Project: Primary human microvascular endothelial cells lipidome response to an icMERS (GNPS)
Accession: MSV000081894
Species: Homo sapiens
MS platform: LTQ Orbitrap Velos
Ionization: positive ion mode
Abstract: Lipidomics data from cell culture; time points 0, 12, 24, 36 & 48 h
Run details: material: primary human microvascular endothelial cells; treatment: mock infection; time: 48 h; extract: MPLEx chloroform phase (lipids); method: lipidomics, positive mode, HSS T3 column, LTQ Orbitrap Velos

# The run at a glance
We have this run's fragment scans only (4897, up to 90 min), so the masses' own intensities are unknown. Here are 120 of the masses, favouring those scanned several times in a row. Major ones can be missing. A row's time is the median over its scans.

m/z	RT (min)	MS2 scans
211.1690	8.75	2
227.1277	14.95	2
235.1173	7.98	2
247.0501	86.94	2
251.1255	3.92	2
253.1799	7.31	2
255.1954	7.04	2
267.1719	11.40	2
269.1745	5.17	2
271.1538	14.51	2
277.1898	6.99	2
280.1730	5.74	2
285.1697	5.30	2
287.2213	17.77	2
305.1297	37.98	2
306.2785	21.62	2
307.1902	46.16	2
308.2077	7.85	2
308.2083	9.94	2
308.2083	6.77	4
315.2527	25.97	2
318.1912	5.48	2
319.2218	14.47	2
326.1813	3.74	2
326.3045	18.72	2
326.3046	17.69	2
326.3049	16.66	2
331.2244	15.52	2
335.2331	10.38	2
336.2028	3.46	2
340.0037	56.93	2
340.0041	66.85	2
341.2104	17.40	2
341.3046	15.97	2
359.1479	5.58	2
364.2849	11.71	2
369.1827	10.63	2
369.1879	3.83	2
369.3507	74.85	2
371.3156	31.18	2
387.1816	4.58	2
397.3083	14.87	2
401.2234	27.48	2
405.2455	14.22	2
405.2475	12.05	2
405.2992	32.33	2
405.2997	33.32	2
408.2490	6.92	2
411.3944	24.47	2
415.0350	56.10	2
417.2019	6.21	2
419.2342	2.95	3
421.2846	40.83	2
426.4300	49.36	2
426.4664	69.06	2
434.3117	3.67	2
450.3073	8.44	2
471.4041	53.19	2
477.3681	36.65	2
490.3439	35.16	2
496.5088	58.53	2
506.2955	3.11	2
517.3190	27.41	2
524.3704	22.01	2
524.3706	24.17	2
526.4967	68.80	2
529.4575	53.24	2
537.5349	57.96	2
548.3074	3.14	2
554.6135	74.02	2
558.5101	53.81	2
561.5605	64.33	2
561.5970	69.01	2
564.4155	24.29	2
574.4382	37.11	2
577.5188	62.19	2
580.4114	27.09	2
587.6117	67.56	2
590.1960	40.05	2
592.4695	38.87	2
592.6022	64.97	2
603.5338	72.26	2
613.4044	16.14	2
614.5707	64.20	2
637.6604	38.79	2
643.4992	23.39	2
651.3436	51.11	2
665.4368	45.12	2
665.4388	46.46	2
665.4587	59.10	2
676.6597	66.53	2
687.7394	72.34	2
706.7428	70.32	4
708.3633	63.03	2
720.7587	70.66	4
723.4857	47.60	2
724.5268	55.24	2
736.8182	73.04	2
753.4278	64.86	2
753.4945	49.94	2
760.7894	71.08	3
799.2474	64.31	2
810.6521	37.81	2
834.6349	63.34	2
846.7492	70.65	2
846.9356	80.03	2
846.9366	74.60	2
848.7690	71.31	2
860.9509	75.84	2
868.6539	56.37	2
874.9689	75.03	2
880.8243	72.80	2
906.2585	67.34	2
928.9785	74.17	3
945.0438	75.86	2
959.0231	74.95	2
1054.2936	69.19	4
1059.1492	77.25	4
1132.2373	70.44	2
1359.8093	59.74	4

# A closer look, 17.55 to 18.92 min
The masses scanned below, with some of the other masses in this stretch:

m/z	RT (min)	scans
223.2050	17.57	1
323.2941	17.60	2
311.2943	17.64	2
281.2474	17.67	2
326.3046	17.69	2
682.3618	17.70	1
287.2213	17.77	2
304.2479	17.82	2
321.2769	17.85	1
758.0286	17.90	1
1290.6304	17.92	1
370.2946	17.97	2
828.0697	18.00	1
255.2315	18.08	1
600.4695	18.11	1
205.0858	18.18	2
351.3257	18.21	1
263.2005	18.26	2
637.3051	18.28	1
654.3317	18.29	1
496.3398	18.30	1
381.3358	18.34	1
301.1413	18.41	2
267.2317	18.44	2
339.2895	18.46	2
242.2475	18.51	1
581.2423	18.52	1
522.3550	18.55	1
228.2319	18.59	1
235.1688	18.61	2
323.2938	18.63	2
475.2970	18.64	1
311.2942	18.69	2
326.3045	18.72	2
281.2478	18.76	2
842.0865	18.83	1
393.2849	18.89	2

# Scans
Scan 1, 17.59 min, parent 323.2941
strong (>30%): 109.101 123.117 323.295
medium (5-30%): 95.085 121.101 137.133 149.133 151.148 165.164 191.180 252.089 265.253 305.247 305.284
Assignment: Tentative composition C21H39O2+. A better scan would help confirm this.
Assigned peaks:
95.085 = C7H11+
109.101 = C8H13+
121.101 = C9H13+
123.117 = C9H15+
137.133 = C10H17+
149.133 = C11H17+
151.148 = C11H19+
165.164 = C12H21+
191.180 = C14H23+
265.253 = C18H33O+ (loss of C3H6O)
305.284 = C21H37O+ (loss of H2O)
323.295 = precursor

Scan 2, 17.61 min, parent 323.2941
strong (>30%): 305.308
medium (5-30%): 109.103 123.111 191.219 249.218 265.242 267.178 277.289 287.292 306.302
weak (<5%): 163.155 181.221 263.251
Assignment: Tentative composition C21H39O2+. A better scan would help confirm this. Some main peaks are unassigned, so the spectrum may be mixed.

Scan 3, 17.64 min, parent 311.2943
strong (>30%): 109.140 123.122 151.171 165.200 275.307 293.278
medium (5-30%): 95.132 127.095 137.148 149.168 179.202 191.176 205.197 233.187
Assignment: Tentative composition C20H39O2+. Some main peaks are unassigned, so the spectrum may be mixed.

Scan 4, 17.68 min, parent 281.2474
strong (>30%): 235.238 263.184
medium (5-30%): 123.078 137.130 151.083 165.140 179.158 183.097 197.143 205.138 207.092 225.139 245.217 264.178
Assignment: Tentative composition C18H33O2+. Some main peaks are unassigned, so the spectrum may be mixed.

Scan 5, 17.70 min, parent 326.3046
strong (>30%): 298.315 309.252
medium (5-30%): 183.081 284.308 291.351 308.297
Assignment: Composition C20H40NO2+; not identified further. Some main peaks are unassigned, so the spectrum may be mixed.

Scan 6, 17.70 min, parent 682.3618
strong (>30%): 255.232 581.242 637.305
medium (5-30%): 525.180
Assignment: Precursor loses C2H7N to 637.305. Tentative formulas, best first: C31H56NO15+ 0.45.

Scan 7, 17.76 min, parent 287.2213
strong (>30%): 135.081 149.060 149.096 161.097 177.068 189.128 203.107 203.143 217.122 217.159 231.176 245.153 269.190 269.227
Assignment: Tentative composition C16H31O4+. A better scan would help confirm this.

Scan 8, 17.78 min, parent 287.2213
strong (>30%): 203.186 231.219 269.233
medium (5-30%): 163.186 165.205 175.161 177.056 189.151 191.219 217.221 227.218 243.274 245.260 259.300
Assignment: Tentative composition C16H31O4+. A better scan would help confirm this. Some main peaks are unassigned, so the spectrum may be mixed.

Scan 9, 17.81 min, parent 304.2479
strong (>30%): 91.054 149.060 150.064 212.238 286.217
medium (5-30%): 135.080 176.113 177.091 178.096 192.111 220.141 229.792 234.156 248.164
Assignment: Tentative composition C16H34NO4+. A better scan would help confirm this.

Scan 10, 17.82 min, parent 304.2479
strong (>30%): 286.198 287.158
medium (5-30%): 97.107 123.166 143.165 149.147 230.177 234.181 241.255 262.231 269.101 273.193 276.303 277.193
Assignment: Tentative composition C16H34NO4+. A better scan would help confirm this. Some main peaks are unassigned, so the spectrum may be mixed.

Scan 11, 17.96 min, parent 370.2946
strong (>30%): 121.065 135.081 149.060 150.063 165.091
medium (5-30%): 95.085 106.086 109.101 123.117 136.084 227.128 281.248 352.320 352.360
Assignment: Tentative composition C21H40NO4+. A better scan would help confirm this.
Assigned peaks:
95.085 = C7H11+
106.086 = C4H12NO2+
109.101 = C8H13+
121.065 = C8H9O+
123.117 = C9H15+
135.081 = C9H11O+
149.060 = C9H9O2+
165.091 = C10H13O2+
227.128 = C12H19O4+
281.248 = C18H33O2+ (loss of C3H7NO2)

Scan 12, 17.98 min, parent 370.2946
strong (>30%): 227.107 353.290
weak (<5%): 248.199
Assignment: Tentative composition C21H40NO4+.

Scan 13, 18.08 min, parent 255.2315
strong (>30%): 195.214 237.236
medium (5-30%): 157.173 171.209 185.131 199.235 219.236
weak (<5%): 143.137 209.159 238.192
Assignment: Tentative composition C16H31O2+. A better scan would help confirm this. Some main peaks are unassigned, so the spectrum may be mixed.

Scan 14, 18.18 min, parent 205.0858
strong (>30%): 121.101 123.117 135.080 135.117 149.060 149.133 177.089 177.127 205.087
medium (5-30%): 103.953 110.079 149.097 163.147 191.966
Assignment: Tentative composition C12H13O3+.

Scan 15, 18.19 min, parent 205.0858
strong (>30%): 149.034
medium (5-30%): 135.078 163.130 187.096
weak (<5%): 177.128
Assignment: Tentative composition C12H13O3+. A better scan would help confirm this. Some main peaks are unassigned, so the spectrum may be mixed.

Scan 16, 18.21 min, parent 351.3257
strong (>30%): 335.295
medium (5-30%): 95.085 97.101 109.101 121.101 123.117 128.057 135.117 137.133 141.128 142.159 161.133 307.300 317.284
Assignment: Tentatively the lipid FA 23:2 (C23H42O2, [M+H]+).
Assigned peaks:
95.085 = C7H11+
97.101 = C7H13+
109.101 = C8H13+
121.101 = C9H13+
123.117 = C9H15+
135.117 = C10H15+
137.133 = C10H17+
141.128 = C9H17O+
161.133 = C12H17+
307.300 = C21H39O+ (loss of C2H4O)
317.284 = C22H37O+
335.295 = C22H39O2+ (loss of CH4)

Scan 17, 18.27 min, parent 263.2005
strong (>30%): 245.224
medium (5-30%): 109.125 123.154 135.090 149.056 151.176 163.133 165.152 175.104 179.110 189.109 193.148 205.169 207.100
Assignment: Composition C17H27O2+; not identified further. A better scan would help confirm this. Some main peaks are unassigned, so the spectrum may be mixed.

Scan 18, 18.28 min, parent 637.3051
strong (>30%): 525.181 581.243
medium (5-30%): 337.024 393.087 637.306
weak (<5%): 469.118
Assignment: Precursor loses C4H8 to 581.243. Tentative formulas, best first: C27H50NaO15+ 0.32.

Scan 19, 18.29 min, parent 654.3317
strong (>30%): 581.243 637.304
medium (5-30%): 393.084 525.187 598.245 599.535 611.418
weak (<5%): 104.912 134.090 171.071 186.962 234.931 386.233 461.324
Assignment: Tentative composition C33H54NO8P2+. This spectrum alone may not be enough to confirm it.
Assigned peaks:
386.233 = C23H32NO4+
393.084 = C15H23O8P2+
461.324 = C28H45O5+
581.243 = C29H43O8P2+ (loss of C4H11N)
637.304 = C33H51O8P2+ (loss of NH3)
Chance of each structure for C33H50O8P2 [M+NH4]+:
CC(C)(C)c1ccc(OP2(=O)OCC3(CO2)COP(=O)(Oc2ccc(C(C)(C)C)cc2C(C)(C)C)OC3)c(C(C)(C)C)c1: 34%
not listed: 66%

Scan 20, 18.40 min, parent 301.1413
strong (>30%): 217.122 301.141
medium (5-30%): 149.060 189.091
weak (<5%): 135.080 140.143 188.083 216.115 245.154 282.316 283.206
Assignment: Tentative formulas, best first: C18H21O4+ 0.27.

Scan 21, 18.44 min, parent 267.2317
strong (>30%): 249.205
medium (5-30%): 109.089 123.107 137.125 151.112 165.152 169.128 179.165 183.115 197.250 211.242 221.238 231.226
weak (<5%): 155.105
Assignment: Composition C17H31O2+; not identified further. A better scan would help confirm this. Some main peaks are unassigned, so the spectrum may be mixed.

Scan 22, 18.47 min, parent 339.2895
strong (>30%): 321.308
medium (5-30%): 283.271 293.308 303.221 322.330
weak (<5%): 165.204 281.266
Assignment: Composition C21H39O3+; not identified further. A better scan would help confirm this. Some main peaks are unassigned, so the spectrum may be mixed.

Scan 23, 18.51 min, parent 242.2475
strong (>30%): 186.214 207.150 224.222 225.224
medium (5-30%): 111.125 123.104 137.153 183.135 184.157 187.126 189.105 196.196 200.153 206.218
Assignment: Tentative composition C15H32NO+. Some main peaks are unassigned, so the spectrum may be mixed.

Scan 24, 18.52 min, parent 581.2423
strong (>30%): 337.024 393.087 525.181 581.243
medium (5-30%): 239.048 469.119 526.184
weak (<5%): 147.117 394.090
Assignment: Precursor loses C4H8 to 525.181. Small ions: 147.117 C11H15+.

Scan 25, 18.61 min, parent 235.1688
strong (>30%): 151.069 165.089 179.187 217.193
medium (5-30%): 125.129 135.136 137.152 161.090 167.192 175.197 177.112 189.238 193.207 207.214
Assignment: Composition C15H23O2+; not identified further. A better scan would help confirm this. Some main peaks are unassigned, so the spectrum may be mixed.

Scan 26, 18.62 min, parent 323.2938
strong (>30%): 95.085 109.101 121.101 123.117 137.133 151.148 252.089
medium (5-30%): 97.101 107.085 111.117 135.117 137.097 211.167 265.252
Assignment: Tentative composition C21H39O2+. A better scan would help confirm this.
Assigned peaks:
95.085 = C7H11+
97.101 = C7H13+
107.085 = C8H11+
109.101 = C8H13+
111.117 = C8H15+
121.101 = C9H13+
123.117 = C9H15+
135.117 = C10H15+
137.097 = C9H13O+
137.133 = C10H17+
151.148 = C11H19+
265.252 = C18H33O+ (loss of C3H6O)

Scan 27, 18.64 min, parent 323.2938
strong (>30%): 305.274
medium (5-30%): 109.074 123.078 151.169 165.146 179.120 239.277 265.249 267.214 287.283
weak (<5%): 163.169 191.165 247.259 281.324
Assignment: Tentative composition C21H39O2+. A better scan would help confirm this. Some main peaks are unassigned, so the spectrum may be mixed.

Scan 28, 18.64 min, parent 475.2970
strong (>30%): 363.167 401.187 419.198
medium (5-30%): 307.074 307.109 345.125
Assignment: Tentative composition C28H44O4P+. Some main peaks are unassigned, so the spectrum may be mixed.

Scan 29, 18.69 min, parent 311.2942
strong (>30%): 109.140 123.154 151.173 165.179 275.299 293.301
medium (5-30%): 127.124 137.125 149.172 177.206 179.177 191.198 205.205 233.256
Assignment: Tentative composition C20H39O2+. Some main peaks are unassigned, so the spectrum may be mixed.

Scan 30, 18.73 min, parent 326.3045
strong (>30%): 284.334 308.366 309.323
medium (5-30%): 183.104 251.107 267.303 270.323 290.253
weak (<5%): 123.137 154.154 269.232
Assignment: Tentative composition C20H40NO2+. Some main peaks are unassigned, so the spectrum may be mixed.

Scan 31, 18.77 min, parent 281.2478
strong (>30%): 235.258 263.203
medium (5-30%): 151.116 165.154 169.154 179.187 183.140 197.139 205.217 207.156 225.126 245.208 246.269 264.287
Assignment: Composition C18H33O2+; not identified further. A better scan would help confirm this. Some main peaks are unassigned, so the spectrum may be mixed.

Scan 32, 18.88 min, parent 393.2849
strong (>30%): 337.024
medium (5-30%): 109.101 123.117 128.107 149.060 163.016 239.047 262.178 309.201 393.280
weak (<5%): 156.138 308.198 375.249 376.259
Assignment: Small ions: 123.117 C9H15+, 109.101 C8H13+.

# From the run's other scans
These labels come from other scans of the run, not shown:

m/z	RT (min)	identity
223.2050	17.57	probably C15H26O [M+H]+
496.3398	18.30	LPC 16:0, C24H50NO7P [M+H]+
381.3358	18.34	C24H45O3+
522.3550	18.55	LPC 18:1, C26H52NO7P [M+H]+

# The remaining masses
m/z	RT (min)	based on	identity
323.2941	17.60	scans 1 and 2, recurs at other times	tentatively C21H39O2+ (perhaps background, or a peak's tail)
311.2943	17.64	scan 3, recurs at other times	tentatively C20H39O2+ (the spectrum may be mixed) (perhaps background, or a peak's tail)
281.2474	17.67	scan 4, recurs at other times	tentatively C18H33O2+ (the spectrum may be mixed) (perhaps background, or a peak's tail)
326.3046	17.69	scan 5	probably C20H40NO2+ (the spectrum may be mixed)
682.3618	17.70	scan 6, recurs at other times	not assigned (perhaps background, or a peak's tail)
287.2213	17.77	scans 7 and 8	tentatively C16H31O4+
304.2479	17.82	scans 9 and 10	tentatively C16H34NO4+
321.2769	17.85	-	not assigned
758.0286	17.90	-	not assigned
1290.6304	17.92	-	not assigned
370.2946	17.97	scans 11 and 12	tentatively C21H40NO4+
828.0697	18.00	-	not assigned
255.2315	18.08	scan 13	tentatively C16H31O2+ (the spectrum may be mixed)
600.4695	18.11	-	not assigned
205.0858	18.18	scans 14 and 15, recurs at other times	tentatively C12H13O3+ (perhaps background, or a peak's tail)
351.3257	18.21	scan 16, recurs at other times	tentatively FA 23:2, C23H42O2 [M+H]+ (perhaps background, or a peak's tail)
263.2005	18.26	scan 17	probably C17H27O2+ (the spectrum may be mixed)
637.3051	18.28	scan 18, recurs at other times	not assigned (perhaps background, or a peak's tail)
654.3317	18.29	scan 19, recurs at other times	tentatively C33H54NO8P2+ (perhaps background, or a peak's tail)
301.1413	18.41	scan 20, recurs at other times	not assigned (perhaps background, or a peak's tail)
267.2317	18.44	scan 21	probably C17H31O2+ (the spectrum may be mixed)
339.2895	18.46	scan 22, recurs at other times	probably C21H39O3+ (the spectrum may be mixed) (perhaps background, or a peak's tail)
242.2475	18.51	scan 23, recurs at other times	tentatively C15H32NO+ (the spectrum may be mixed) (perhaps background, or a peak's tail)
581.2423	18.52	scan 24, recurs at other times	not assigned (perhaps background, or a peak's tail)
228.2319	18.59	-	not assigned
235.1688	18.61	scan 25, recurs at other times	probably C15H23O2+ (the spectrum may be mixed) (perhaps background, or a peak's tail)
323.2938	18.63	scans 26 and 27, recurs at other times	tentatively C21H39O2+ (perhaps background, or a peak's tail)
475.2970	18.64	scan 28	tentatively C28H44O4P+ (the spectrum may be mixed)
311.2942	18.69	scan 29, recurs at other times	tentatively C20H39O2+ (the spectrum may be mixed) (perhaps background, or a peak's tail)
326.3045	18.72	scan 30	tentatively C20H40NO2+ (the spectrum may be mixed)
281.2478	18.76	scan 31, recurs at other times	probably C18H33O2+ (the spectrum may be mixed) (perhaps background, or a peak's tail)
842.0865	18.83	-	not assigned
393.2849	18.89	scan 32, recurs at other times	not assigned (perhaps background, or a peak's tail)